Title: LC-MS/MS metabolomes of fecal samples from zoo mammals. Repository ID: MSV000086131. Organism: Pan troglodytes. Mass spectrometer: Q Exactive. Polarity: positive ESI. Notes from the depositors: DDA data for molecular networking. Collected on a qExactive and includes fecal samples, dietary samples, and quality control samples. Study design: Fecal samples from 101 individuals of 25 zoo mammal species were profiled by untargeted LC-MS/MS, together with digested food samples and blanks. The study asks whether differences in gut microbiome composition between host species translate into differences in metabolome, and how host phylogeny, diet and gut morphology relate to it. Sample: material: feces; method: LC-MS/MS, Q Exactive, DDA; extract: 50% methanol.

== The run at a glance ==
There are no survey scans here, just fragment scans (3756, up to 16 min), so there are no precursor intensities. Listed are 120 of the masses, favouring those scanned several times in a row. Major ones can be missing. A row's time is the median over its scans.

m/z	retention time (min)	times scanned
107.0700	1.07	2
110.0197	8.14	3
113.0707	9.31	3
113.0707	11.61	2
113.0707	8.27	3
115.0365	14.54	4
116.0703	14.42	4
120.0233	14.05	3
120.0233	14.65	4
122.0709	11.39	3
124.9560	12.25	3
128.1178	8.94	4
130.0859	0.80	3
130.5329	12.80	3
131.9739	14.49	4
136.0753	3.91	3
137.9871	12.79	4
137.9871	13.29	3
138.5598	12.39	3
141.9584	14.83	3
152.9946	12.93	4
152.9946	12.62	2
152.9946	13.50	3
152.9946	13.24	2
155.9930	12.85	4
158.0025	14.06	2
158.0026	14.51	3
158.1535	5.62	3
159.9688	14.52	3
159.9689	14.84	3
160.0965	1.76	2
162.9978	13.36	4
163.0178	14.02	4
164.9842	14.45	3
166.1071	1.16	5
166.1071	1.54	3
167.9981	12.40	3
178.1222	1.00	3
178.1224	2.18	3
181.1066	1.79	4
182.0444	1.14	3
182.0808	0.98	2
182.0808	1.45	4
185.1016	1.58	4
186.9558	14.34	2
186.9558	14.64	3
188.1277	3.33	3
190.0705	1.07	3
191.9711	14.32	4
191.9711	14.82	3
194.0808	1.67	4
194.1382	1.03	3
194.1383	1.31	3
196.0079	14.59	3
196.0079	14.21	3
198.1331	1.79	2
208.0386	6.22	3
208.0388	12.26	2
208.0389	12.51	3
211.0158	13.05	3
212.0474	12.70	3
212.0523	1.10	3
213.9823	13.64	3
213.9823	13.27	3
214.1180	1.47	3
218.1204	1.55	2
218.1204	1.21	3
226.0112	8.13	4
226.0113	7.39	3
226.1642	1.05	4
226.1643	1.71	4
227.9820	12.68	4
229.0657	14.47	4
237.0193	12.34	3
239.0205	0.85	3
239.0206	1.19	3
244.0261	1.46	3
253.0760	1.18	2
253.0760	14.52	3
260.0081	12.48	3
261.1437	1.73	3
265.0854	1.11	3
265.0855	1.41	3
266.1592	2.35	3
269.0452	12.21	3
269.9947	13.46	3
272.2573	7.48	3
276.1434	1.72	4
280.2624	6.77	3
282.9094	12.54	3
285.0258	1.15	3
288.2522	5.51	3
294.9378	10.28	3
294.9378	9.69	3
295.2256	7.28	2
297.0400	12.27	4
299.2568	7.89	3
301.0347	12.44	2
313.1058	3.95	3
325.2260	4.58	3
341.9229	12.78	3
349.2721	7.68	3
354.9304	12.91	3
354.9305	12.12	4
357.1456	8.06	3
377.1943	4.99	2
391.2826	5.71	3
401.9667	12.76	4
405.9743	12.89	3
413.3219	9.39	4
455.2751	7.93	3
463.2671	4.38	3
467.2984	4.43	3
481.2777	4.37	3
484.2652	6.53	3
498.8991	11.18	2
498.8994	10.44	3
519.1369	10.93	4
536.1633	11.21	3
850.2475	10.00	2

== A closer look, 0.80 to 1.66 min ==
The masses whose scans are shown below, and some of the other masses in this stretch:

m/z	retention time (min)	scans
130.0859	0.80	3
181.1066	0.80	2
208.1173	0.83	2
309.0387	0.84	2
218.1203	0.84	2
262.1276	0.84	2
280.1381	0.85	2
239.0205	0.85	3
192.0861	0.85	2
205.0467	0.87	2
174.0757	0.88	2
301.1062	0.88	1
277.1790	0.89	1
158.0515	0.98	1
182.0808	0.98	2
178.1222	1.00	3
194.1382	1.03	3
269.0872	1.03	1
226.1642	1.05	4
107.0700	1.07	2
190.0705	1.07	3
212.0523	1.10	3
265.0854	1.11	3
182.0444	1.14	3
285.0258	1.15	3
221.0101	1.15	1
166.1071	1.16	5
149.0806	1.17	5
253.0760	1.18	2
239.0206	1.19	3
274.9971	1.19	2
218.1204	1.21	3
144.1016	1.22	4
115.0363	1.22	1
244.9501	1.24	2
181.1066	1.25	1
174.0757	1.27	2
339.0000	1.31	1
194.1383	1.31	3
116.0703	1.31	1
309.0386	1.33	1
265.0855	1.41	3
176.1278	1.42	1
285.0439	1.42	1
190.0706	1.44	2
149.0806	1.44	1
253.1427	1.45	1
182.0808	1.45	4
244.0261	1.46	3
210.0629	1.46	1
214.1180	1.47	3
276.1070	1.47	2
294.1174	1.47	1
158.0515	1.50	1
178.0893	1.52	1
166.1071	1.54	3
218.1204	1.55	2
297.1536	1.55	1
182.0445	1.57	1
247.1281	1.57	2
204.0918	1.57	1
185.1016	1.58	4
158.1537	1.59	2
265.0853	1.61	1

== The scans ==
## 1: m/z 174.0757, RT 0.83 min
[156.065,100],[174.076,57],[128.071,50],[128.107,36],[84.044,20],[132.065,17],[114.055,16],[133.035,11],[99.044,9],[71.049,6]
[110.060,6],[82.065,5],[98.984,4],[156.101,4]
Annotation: The ion is C7H12NO4+. Estimated probability 1.00.
Peaks:
- m/z 71.049 C4H7O+ (C3H5NO3 lost)
- m/z 82.065 C5H8N+ (C2H4O4 lost)
- m/z 84.044 C4H6NO+ (C3H6O3 lost)
- m/z 99.044 C5H7O2+ (C2H5NO2 lost)
- m/z 110.060 C6H8NO+ (CH2O2 + H2O lost)
- m/z 114.055 C5H8NO2+ (C2H4O2 lost)
- m/z 128.071 C6H10NO2+ (CH2O2 lost)
- m/z 132.065 C5H10NO3+ (C2H2O lost)
- m/z 156.065 C7H10NO3+ (H2O lost)
- m/z 174.076 C7H12NO4+ precursor

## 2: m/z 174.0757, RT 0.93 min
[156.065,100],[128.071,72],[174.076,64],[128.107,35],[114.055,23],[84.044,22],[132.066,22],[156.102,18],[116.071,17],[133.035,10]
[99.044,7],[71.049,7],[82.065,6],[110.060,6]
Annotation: The ion is C7H12NO4+. Estimated probability 1.00.
Possible structures for C7H11NO4 [M+H]+ (probability):
- 1-(2-hydroxyethyl)-5-oxopyrrolidine-2-carboxylic acid, O=C(O)C1CCC(=O)N1CCO 16%
- 4-amino-5,6-dioxoheptanoic acid, CC(=O)C(=O)C(N)CCC(=O)O 4%
- CC(=O)C(=O)NCCCC(=O)O (in silico) 3%
- not listed 77%
Peaks:
- m/z 71.049 C4H7O+ (C3H5NO3 lost)
- m/z 82.065 C5H8N+ (C2H4O4 lost)
- m/z 84.044 C4H6NO+ (C3H6O3 lost)
- m/z 99.044 C5H7O2+ (C2H5NO2 lost)
- m/z 110.060 C6H8NO+ (CH2O2 + H2O lost)
- m/z 114.055 C5H8NO2+ (C2H4O2 lost)
- m/z 116.071 C5H10NO2+ (C2H2O2 lost)
- m/z 128.071 C6H10NO2+ (CH2O2 lost)
- m/z 132.066 C5H10NO3+ (C2H2O lost)
- m/z 156.065 C7H10NO3+ (H2O lost)
- m/z 174.076 C7H12NO4+ precursor

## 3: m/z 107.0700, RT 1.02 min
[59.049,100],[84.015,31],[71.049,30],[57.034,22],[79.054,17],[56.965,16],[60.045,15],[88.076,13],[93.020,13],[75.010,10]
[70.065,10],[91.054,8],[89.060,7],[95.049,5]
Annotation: Ion C4H11O3+, likely [M+H]+ of C4H10O3; structure open. Estimated probability 1.00. Class: Organooxygen compounds.
Possible structures for C4H10O3 [M+H]+ (probability):
- 1-Deoxy-threitol, CC(O)C(O)CO 44%
- 1,2,4-Butanetriol, OCCC(O)CO 7%
- 2-(hydroxymethyl)propane-1,3-diol, OCC(CO)CO 3%
- not listed 46%
Peaks:
- m/z 57.034 C3H5O+
- m/z 59.049 C3H7O+ (CH4O2 lost)
- m/z 71.049 C4H7O+ (2 H2O lost)
- m/z 89.060 C4H9O2+ (H2O lost)

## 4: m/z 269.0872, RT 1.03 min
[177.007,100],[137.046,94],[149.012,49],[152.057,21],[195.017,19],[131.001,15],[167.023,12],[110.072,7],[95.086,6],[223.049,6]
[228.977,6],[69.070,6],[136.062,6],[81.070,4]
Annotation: The ion is C10H13N4O5+. This scan alone may not settle the call.

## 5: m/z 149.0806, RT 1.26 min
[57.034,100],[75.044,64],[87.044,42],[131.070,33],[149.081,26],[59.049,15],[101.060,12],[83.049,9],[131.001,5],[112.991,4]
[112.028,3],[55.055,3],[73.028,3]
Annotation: Level 3: related to the [M+H]+ ion of Ethylene glycol diglycidyl ether, C(COCC1CO1)OCC1CO1, with -C2H2 (-26.0157 Da). (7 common, 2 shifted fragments) That gives C6H12O4 ([M+H]+). The scaffold is a hypothesis.
Peaks:
- m/z 55.055 C4H7+ (C2H6O4 lost)
- m/z 57.034 C3H5O+ (C3H8O3 lost)
- m/z 59.049 C3H7O+ (C3H6O3 lost)
- m/z 73.028 C3H5O2+ (C3H8O2 lost)
- m/z 75.044 C3H7O2+ (C3H6O2 lost)
- m/z 83.049 C5H7O+
- m/z 87.044 C4H7O2+ (C2H6O2 lost)
- m/z 101.060 C5H9O2+ (CH4O2 lost)
- m/z 131.070 C6H11O3+ (H2O lost)
- m/z 149.081 C6H13O4+ precursor

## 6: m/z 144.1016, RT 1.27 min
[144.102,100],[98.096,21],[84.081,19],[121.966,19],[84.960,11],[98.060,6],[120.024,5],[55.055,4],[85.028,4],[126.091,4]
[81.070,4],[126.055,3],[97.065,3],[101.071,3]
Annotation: The ion is C7H14NO2+. Estimated probability 0.99.
Peaks:
- m/z 55.055 C4H7+ (C3H7NO2 lost)
- m/z 81.070 C6H9+ (CH5NO2 lost)
- m/z 84.081 C5H10N+ (C2H4O2 lost)
- m/z 85.028 C4H5O2+ (C3H9N lost)
- m/z 97.065 C6H9O+ (CH5NO lost)
- m/z 98.060 C5H8NO+ (C2H6O lost)
- m/z 98.096 C6H12N+ (CH2O2 lost)
- m/z 126.091 C7H12NO+ (H2O lost)
- m/z 144.102 C7H14NO2+ precursor

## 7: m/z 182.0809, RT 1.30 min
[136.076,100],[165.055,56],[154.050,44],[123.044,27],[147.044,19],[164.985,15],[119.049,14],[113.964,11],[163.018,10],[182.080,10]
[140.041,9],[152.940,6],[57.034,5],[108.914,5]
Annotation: C9H11NO3, [M+H]+: Tyrosine or an isomer (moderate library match). NC(Cc1ccc(O)cc1)C(=O)O. Belongs to Organic acids and derivatives > Carboxylic acids and derivatives.
Peaks:
- m/z 119.049 C8H7O+ (CH5NO2 lost)
- m/z 123.044 C7H7O2+ (C2H5NO lost)
- m/z 136.076 C8H10NO+ (CH2O2 lost)
- m/z 147.044 C9H7O2+ (H2O + NH3 lost)
- m/z 165.055 C9H9O3+ (NH3 lost)
- m/z 182.080 C9H12NO3+ precursor

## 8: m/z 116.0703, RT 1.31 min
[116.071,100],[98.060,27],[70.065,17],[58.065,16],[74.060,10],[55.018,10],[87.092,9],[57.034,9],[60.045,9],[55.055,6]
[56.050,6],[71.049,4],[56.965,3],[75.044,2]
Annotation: The ion is C5H10NO2+. Estimated probability 1.00.
Peaks:
- m/z 55.018 C3H3O+ (C2H7NO lost)
- m/z 55.055 C4H7+ (CH3NO2 lost)
- m/z 56.050 C3H6N+ (C2H4O2 lost)
- m/z 57.034 C3H5O+ (C2H5NO lost)
- m/z 58.065 C3H8N+ (C2H2O2 lost)
- m/z 60.045 C2H6NO+ (C3H4O lost)
- m/z 70.065 C4H8N+ (CH2O2 lost)
- m/z 71.049 C4H7O+ (CH3NO lost)
- m/z 74.060 C3H8NO+ (C2H2O lost)
- m/z 75.044 C3H7O2+ (C2H3N lost)
- m/z 98.060 C5H8NO+ (H2O lost)
- m/z 116.071 C5H10NO2+ precursor

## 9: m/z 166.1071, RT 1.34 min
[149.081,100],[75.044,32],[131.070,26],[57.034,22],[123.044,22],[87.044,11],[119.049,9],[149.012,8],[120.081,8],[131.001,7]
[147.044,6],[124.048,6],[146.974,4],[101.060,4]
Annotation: Ion C6H16NO4+, likely [M+NH4]+ of C6H12O4; structure open. Estimated probability 0.98.
Possible structures for C6H12O4 [M+NH4]+ (probability):
- Glycerol 1-propanoate, CCC(=O)OCC(O)CO 12%
- 3-(oxiran-2-ylmethoxy)propane-1,2-diol, OCC(O)COCC1CO1 11%
- 2-(2-hydroxyethyl)-1,3-dioxan-5-ol, OCCC1OCC(O)CO1 7%
- [5-(hydroxymethyl)-1,4-dioxan-2-yl]methanol, OCC1COC(CO)CO1 5%
- not listed 65%
Peaks:
- m/z 57.034 C3H5O+
- m/z 75.044 C3H7O2+ (C3H9NO2 lost)
- m/z 87.044 C4H7O2+
- m/z 101.060 C5H9O2+
- m/z 131.070 C6H11O3+ (H2O + NH3 lost)
- m/z 149.081 C6H13O4+ (NH3 lost)

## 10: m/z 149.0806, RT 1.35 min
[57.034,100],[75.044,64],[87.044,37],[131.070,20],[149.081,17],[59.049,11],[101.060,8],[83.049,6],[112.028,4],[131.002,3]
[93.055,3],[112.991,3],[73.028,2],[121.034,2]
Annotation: Level 3: related to the [M+H]+ ion of Ethylene glycol diglycidyl ether, C(COCC1CO1)OCC1CO1, with -C2H2 (-26.0157 Da). (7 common, 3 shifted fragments) Ion C6H13O4+, neutral C6H12O4. Suggests C2H2 fewer. Treat the relationship as a lead only.
Peaks:
- m/z 57.034 C3H5O+ (C3H8O3 lost)
- m/z 59.049 C3H7O+ (C3H6O3 lost)
- m/z 73.028 C3H5O2+ (C3H8O2 lost)
- m/z 75.044 C3H7O2+ (C3H6O2 lost)
- m/z 83.049 C5H7O+
- m/z 87.044 C4H7O2+ (C2H6O2 lost)
- m/z 93.055 C3H9O3+ (C3H4O lost)
- m/z 101.060 C5H9O2+ (CH4O2 lost)
- m/z 131.070 C6H11O3+ (H2O lost)
- m/z 149.081 C6H13O4+ precursor

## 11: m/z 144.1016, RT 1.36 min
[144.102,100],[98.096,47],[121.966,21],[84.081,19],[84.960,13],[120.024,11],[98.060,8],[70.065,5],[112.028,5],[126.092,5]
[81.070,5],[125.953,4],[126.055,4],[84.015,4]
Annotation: The ion is C7H14NO2+. Estimated probability 1.00.
Peaks:
- m/z 70.065 C4H8N+ (C3H6O2 lost)
- m/z 81.070 C6H9+ (CH5NO2 lost)
- m/z 84.081 C5H10N+ (C2H4O2 lost)
- m/z 98.060 C5H8NO+ (C2H6O lost)
- m/z 98.096 C6H12N+ (CH2O2 lost)
- m/z 126.092 C7H12NO+ (H2O lost)
- m/z 144.102 C7H14NO2+ precursor

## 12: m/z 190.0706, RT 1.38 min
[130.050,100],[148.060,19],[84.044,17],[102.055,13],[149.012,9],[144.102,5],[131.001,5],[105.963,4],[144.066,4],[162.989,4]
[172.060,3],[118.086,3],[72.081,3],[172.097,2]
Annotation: Putatively N-acetyl-dl-glutamic acid (C7H11NO5, [M+H]+): CC(O)=NC(CCC(=O)O)C(=O)O. Compound class: Organic acids and derivatives / Carboxylic acids and derivatives.
Peaks:
- m/z 84.044 C4H6NO+ (C3H6O4 lost)
- m/z 102.055 C4H8NO2+ (C3H4O3 lost)
- m/z 130.050 C5H8NO3+ (piece *CC(N=C(C)O)C(=O)O)
- m/z 144.066 C6H10NO3+ (CH2O2 lost)
- m/z 148.060 C5H10NO4+ (C2H2O lost)
- m/z 172.060 C7H10NO4+ (H2O lost)

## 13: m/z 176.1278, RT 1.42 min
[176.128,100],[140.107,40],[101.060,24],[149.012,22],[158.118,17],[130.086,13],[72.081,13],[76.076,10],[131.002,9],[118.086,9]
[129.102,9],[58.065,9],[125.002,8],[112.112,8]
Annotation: Ion C8H18NO3+, likely [M+H]+ of C8H17NO3; structure open. Estimated probability 0.97.
Possible structures for C8H17NO3 [M+H]+ (probability):
- 5-(2-hydroxypropylamino)pentanoic acid, CC(O)CNCCCCC(=O)O 28%
- 5-(1-hydroxypropan-2-ylamino)pentanoic acid, CC(CO)NCCCCC(=O)O 9%
- not listed 63%
Peaks:
- m/z 58.065 C3H8N+ (C5H10O3 lost)
- m/z 72.081 C4H10N+ (C4H8O3 lost)
- m/z 76.076 C3H10NO+ (C5H8O2 lost)
- m/z 101.060 C5H9O2+ (C3H9NO lost)
- m/z 112.112 C7H14N+ (CH2O2 + H2O lost)
- m/z 118.086 C5H12NO2+ (C3H6O lost)
- m/z 130.086 C6H12NO2+ (C2H6O lost)
- m/z 140.107 C8H14NO+ (2 H2O lost)
- m/z 158.118 C8H16NO2+ (H2O lost)
- m/z 176.128 C8H18NO3+ precursor

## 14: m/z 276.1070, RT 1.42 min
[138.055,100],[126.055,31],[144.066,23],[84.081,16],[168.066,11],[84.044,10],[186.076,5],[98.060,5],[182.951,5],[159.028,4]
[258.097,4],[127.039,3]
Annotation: The ion is C11H18NO7+. Estimated probability 1.00. Class: Organooxygen compounds.
Peaks:
- m/z 84.044 C4H6NO+ (C7H12O6 lost)
- m/z 84.081 C5H10N+ (C6H8O7 lost)
- m/z 98.060 C5H8NO+ (C6H10O6 lost)
- m/z 126.055 C6H8NO2+ (C5H10O5 lost)
- m/z 138.055 C7H8NO2+ (C4H10O5 lost)
- m/z 144.066 C6H10NO3+ (C5H8O4 lost)
- m/z 159.028 C6H7O5+ (C5H11NO2 lost)
- m/z 168.066 C8H10NO3+ (C3H8O4 lost)
- m/z 186.076 C8H12NO4+ (C3H6O3 lost)
- m/z 258.097 C11H16NO6+ (H2O lost)

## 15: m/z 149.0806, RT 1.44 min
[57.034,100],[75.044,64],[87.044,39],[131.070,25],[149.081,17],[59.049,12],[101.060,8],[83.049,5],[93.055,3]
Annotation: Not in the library, but it fragments like Ethylene glycol diglycidyl ether (C(COCC1CO1)OCC1CO1) offset by -26.0157 = -C2H2. 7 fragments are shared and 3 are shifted. Ion C6H13O4+, neutral C6H12O4. Likely change: C2H2 fewer. Treat the relationship as a lead only.
Peaks:
- m/z 57.034 C3H5O+ (C3H8O3 lost)
- m/z 59.049 C3H7O+ (C3H6O3 lost)
- m/z 75.044 C3H7O2+ (C3H6O2 lost)
- m/z 83.049 C5H7O+
- m/z 87.044 C4H7O2+ (C2H6O2 lost)
- m/z 93.055 C3H9O3+ (C3H4O lost)
- m/z 101.060 C5H9O2+ (CH4O2 lost)
- m/z 131.070 C6H11O3+ (H2O lost)
- m/z 149.081 C6H13O4+ precursor

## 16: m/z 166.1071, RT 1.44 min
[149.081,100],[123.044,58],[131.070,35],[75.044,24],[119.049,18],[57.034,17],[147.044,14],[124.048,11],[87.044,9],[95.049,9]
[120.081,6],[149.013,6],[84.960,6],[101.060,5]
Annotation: Ion C6H16NO4+, likely [M+NH4]+ of C6H12O4; structure open. Estimated probability 0.95.
Possible structures for C6H12O4 [M+NH4]+ (probability):
- Glycerol 1-propanoate, CCC(=O)OCC(O)CO 12%
- 3-(oxiran-2-ylmethoxy)propane-1,2-diol, OCC(O)COCC1CO1 11%
- 2-(2-hydroxyethyl)-1,3-dioxan-5-ol, OCCC1OCC(O)CO1 7%
- [5-(hydroxymethyl)-1,4-dioxan-2-yl]methanol, OCC1COC(CO)CO1 5%
- not listed 65%
Peaks:
- m/z 57.034 C3H5O+
- m/z 75.044 C3H7O2+ (C3H9NO2 lost)
- m/z 87.044 C4H7O2+
- m/z 95.049 C6H7O+
- m/z 101.060 C5H9O2+
- m/z 131.070 C6H11O3+ (H2O + NH3 lost)
- m/z 149.081 C6H13O4+ (NH3 lost)

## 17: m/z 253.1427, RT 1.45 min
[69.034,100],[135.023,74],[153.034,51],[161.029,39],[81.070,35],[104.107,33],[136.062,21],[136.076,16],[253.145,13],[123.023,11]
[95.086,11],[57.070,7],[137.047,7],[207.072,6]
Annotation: By mass alone: 136.062 C5H6N5+, 104.107 C5H14NO+, 95.086 C7H11+, 81.070 C6H9+, 69.034 C4H5O+, 57.070 C4H9+. Often a marker: 136.062 (protonated adenine), 104.107 (choline); isomers are possible. Formula: undetermined. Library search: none.

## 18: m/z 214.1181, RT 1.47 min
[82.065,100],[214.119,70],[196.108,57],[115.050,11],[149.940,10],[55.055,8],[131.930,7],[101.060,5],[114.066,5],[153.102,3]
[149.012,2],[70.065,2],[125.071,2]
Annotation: Ion formula probably C9H16N3O3+. Estimated probability 0.66.
Peaks:
- m/z 55.055 C4H7+ (C5H9N3O3 lost)
- m/z 82.065 C5H8N+ (C4H8N2O3 lost)
- m/z 101.060 C5H9O2+ (C4H7N3O lost)
- m/z 114.066 C4H8N3O+ (C5H8O2 lost)
- m/z 115.050 C4H7N2O2+ (C5H9NO lost)
- m/z 196.108 C9H14N3O2+ (H2O lost)
- m/z 214.119 C9H16N3O3+ precursor

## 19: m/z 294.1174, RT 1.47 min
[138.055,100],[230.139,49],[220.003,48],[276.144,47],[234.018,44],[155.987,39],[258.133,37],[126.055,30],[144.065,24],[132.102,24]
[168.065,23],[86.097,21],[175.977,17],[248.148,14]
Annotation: [M+H]+ of C11H19NO8; best candidate, uncertain: N-Acetylmuramic Acid, CC(=O)NC1C(O)OC(CO)C(O)C1OC(C)C(=O)O.

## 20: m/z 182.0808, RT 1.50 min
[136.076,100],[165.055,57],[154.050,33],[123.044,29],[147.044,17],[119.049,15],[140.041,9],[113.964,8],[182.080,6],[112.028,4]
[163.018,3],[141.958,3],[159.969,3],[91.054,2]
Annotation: [M+H]+, C9H11NO3, NC(Cc1ccc(O)cc1)C(=O)O, Tyrosine [level 2].
Peaks:
- m/z 91.054 C7H7+ (C2H5NO3 lost)
- m/z 119.049 C8H7O+ (CH5NO2 lost)
- m/z 123.044 C7H7O2+ (C2H5NO lost)
- m/z 136.076 C8H10NO+ (CH2O2 lost)
- m/z 147.044 C9H7O2+ (H2O + NH3 lost)
- m/z 165.055 C9H9O3+ (NH3 lost)
- m/z 182.080 C9H12NO3+ precursor

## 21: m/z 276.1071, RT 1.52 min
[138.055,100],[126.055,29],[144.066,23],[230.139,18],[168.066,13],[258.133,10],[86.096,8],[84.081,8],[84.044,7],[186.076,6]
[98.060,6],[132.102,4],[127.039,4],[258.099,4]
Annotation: Appears at about the same time as scan 19, and the two masses fit one molecule, C11H19NO8, as [M+H]+ there and [M+H-H2O]+ here. So this ion is probably C11H18NO7+.
Peaks:
- m/z 84.044 C4H6NO+ (C7H12O6 lost)
- m/z 84.081 C5H10N+ (C6H8O7 lost)
- m/z 86.096 C5H12N+ (C6H6O7 lost)
- m/z 98.060 C5H8NO+ (C6H10O6 lost)
- m/z 126.055 C6H8NO2+ (C5H10O5 lost)
- m/z 127.039 C6H7O3+ (C5H11NO4 lost)
- m/z 132.102 C6H14NO2+ (C5H4O5 lost)
- m/z 138.055 C7H8NO2+ (C4H10O5 lost)
- m/z 144.066 C6H10NO3+ (C5H8O4 lost)
- m/z 168.066 C8H10NO3+ (C3H8O4 lost)
- m/z 186.076 C8H12NO4+ (C3H6O3 lost)

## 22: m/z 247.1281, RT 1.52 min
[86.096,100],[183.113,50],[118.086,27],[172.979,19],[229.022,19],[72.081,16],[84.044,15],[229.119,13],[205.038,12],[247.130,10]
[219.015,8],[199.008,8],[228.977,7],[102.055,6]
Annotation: Ion C10H19N2O5+, likely [M+H]+ of C10H18N2O5; structure open. Estimated probability 0.95. Class: Carboxylic acids and derivatives.
Possible structures for C10H18N2O5 [M+H]+ (probability):
- Ile-Asp, CCC(C)C(N)C(=O)NC(CC(=O)O)C(=O)O 14%
- Leu-Asp, CC(C)CC(N)C(=O)NC(CC(=O)O)C(=O)O 12%
- Asp-Ile, CCC(C)C(NC(=O)C(N)CC(=O)O)C(=O)O 3%
- not listed 71%
Peaks:
- m/z 72.081 C4H10N+ (C6H9NO5 lost)
- m/z 84.044 C4H6NO+ (C6H13NO4 lost)
- m/z 86.096 C5H12N+ (C5H7NO5 lost)
- m/z 102.055 C4H8NO2+ (C6H11NO3 lost)
- m/z 118.086 C5H12NO2+ (C5H7NO3 lost)
- m/z 183.113 C9H15N2O2+ (CH2O2 + H2O lost)
- m/z 229.119 C10H17N2O4+ (H2O lost)
- m/z 247.130 C10H19N2O5+ precursor

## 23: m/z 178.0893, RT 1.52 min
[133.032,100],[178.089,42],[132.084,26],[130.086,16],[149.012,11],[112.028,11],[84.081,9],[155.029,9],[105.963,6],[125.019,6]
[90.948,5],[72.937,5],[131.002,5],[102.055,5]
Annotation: Ion C7H16NO2S+, likely [M+H]+ of C7H15NO2S; structure open. Estimated probability 1.00. Class: Carboxylic acids and derivatives.
Possible structures for C7H15NO2S [M+H]+ (probability):
- 2-(ethylamino)-4-methylsulfanylbutanoic acid, CCNC(CCSC)C(=O)O 11%
- not listed 89%
Peaks:
- m/z 84.081 C5H10N+ (C2H6O2S lost)
- m/z 102.055 C4H8NO2+ (C3H8S lost)
- m/z 130.086 C6H12NO2+ (CH4S lost)
- m/z 132.084 C6H14NS+ (CH2O2 lost)
- m/z 133.032 C5H9O2S+ (C2H7N lost)
- m/z 178.089 C7H16NO2S+ precursor

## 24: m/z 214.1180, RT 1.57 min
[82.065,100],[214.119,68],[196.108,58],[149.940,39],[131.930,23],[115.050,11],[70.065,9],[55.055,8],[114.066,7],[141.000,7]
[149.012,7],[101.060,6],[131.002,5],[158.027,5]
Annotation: Ion formula probably C9H16N3O3+. Estimated probability 0.66.
Peaks:
- m/z 55.055 C4H7+ (C5H9N3O3 lost)
- m/z 70.065 C4H8N+ (C5H8N2O3 lost)
- m/z 82.065 C5H8N+ (C4H8N2O3 lost)
- m/z 101.060 C5H9O2+ (C4H7N3O lost)
- m/z 114.066 C4H8N3O+ (C5H8O2 lost)
- m/z 115.050 C4H7N2O2+ (C5H9NO lost)
- m/z 196.108 C9H14N3O2+ (H2O lost)
- m/z 214.119 C9H16N3O3+ precursor

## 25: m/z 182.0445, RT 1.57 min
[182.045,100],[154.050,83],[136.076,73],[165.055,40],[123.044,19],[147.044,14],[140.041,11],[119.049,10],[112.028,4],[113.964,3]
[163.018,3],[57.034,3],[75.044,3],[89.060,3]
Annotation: Ion C8H8NO4+, likely [M+H]+ of C8H7NO4; structure open.

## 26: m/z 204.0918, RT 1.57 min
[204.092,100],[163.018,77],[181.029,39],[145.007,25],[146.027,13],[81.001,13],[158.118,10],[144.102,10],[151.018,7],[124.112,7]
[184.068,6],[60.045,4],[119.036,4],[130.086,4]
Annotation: By mass alone: 158.118 C8H16NO2+, 144.102 C7H14NO2+, 130.086 C6H12NO2+, 124.112 C8H14N+, 60.045 C2H6NO+. Formula: undetermined. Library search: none.

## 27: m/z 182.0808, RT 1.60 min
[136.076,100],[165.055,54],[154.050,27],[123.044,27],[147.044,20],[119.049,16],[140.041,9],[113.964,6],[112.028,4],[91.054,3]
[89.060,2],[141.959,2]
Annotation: Putatively Tyrosine (C9H11NO3, [M+H]+): NC(Cc1ccc(O)cc1)C(=O)O. (Organic acids and derivatives / Carboxylic acids and derivatives).
Peaks:
- m/z 91.054 C7H7+ (C2H5NO3 lost)
- m/z 119.049 C8H7O+ (CH5NO2 lost)
- m/z 123.044 C7H7O2+ (C2H5NO lost)
- m/z 136.076 C8H10NO+ (CH2O2 lost)
- m/z 147.044 C9H7O2+ (H2O + NH3 lost)
- m/z 165.055 C9H9O3+ (NH3 lost)

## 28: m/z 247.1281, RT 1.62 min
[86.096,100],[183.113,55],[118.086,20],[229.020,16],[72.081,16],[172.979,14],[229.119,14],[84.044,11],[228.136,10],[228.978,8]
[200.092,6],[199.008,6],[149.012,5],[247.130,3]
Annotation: Ion C10H19N2O5+, likely [M+H]+ of C10H18N2O5; structure open. Estimated probability 0.95. Class: Carboxylic acids and derivatives.
Possible structures for C10H18N2O5 [M+H]+ (probability):
- Ile-Asp, CCC(C)C(N)C(=O)NC(CC(=O)O)C(=O)O 14%
- Leu-Asp, CC(C)CC(N)C(=O)NC(CC(=O)O)C(=O)O 12%
- Asp-Ile, CCC(C)C(NC(=O)C(N)CC(=O)O)C(=O)O 3%
- not listed 71%
Peaks:
- m/z 72.081 C4H10N+ (C6H9NO5 lost)
- m/z 84.044 C4H6NO+ (C6H13NO4 lost)
- m/z 86.096 C5H12N+ (C5H7NO5 lost)
- m/z 118.086 C5H12NO2+ (C5H7NO3 lost)
- m/z 183.113 C9H15N2O2+ (CH2O2 + H2O lost)
- m/z 200.092 C9H14NO4+ (CH5NO lost)
- m/z 229.119 C10H17N2O4+ (H2O lost)
- m/z 247.130 C10H19N2O5+ precursor

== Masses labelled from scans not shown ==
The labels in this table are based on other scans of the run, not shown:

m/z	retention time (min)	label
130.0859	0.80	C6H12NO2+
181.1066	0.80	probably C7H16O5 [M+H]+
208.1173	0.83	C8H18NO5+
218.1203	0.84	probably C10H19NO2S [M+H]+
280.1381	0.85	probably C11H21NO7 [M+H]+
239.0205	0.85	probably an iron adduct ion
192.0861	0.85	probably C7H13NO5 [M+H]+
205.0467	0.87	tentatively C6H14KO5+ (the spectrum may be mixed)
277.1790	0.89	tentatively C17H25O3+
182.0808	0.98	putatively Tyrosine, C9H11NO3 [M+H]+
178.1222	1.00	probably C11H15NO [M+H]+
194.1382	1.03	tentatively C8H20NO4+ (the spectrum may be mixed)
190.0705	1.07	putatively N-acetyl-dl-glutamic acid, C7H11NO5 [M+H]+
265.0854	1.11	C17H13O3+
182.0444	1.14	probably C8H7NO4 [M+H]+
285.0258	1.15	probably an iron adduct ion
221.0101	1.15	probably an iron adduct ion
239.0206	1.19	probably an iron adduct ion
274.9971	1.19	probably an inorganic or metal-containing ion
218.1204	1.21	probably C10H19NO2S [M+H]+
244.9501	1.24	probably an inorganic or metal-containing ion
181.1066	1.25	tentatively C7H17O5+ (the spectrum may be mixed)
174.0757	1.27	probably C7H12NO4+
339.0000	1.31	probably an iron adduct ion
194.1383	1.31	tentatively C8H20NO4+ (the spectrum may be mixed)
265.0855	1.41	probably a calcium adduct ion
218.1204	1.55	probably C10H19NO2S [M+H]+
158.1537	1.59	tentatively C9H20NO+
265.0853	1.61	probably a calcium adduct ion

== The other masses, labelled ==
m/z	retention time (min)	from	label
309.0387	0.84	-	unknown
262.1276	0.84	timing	probably [M+H-H2O]+ of the molecule that gives 280.1381 (C11H21NO7)
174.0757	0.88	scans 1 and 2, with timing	probably [M+H-H2O]+ of the molecule that gives 192.0861 (C7H13NO5)
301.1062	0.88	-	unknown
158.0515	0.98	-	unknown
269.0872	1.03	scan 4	probably C10H13N4O5+
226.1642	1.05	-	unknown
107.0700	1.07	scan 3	probably C4H10O3 [M+H]+
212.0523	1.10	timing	probably [M+Na]+ of the molecule that gives 190.0705 (putatively N-acetyl-dl-glutamic acid)
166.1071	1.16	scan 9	probably C6H12O4 [M+NH4]+
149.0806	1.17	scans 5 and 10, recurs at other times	probably C6H12O4 [M+H]+ (perhaps background, or a peak's tail)
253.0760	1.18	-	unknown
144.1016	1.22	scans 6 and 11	C7H14NO2+
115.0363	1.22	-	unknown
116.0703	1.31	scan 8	C5H10NO2+
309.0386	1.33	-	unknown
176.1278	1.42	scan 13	probably C8H17NO3 [M+H]+
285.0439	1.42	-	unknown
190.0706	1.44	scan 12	putatively N-acetyl-dl-glutamic acid, C7H11NO5 [M+H]+
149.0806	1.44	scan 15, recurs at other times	C6H13O4+ (perhaps background, or a peak's tail)
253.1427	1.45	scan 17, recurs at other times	unknown (perhaps background, or a peak's tail)
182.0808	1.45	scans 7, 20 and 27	putatively Tyrosine, C9H11NO3 [M+H]+
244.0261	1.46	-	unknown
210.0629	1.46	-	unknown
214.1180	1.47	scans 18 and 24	tentatively C9H16N3O3+
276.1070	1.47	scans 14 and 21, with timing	probably [M+H-H2O]+ of the molecule that gives 294.1174 (tentatively N-Acetylmuramic Acid)
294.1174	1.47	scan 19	tentatively N-Acetylmuramic Acid, C11H19NO8 [M+H]+
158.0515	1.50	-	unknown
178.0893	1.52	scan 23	probably C7H15NO2S [M+H]+
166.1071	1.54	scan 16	probably C6H12O4 [M+NH4]+
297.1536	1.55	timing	probably [2M+H]+ of the molecule that gives 166.1071 (C6H12O4)
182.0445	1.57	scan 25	probably C8H7NO4 [M+H]+
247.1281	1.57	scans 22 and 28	probably C10H18N2O5 [M+H]+
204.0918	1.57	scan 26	unknown
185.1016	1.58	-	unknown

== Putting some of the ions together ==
- At 0.85 min, 2 masses probably come from one molecule, C11H21NO7: 280.1381 [M+H]+ and 262.1276 [M+H-H2O]+.
- At 0.85 min, 2 masses probably come from one molecule, C7H13NO5: 192.0861 [M+H]+ and 174.0757 [M+H-H2O]+.
- At 1.07 min, 2 masses probably come from one molecule, putatively N-acetyl-dl-glutamic acid (C7H11NO5): 190.0705 [M+H]+ and 212.0523 [M+Na]+.
- At 1.47 min, 2 masses probably come from one molecule, tentatively N-Acetylmuramic Acid (C11H19NO8): 294.1174 [M+H]+ and 276.1070 [M+H-H2O]+.
- At 1.54 min, 2 masses probably come from one molecule, C6H12O4: 166.1071 [M+NH4]+ and 297.1536 [2M+H]+.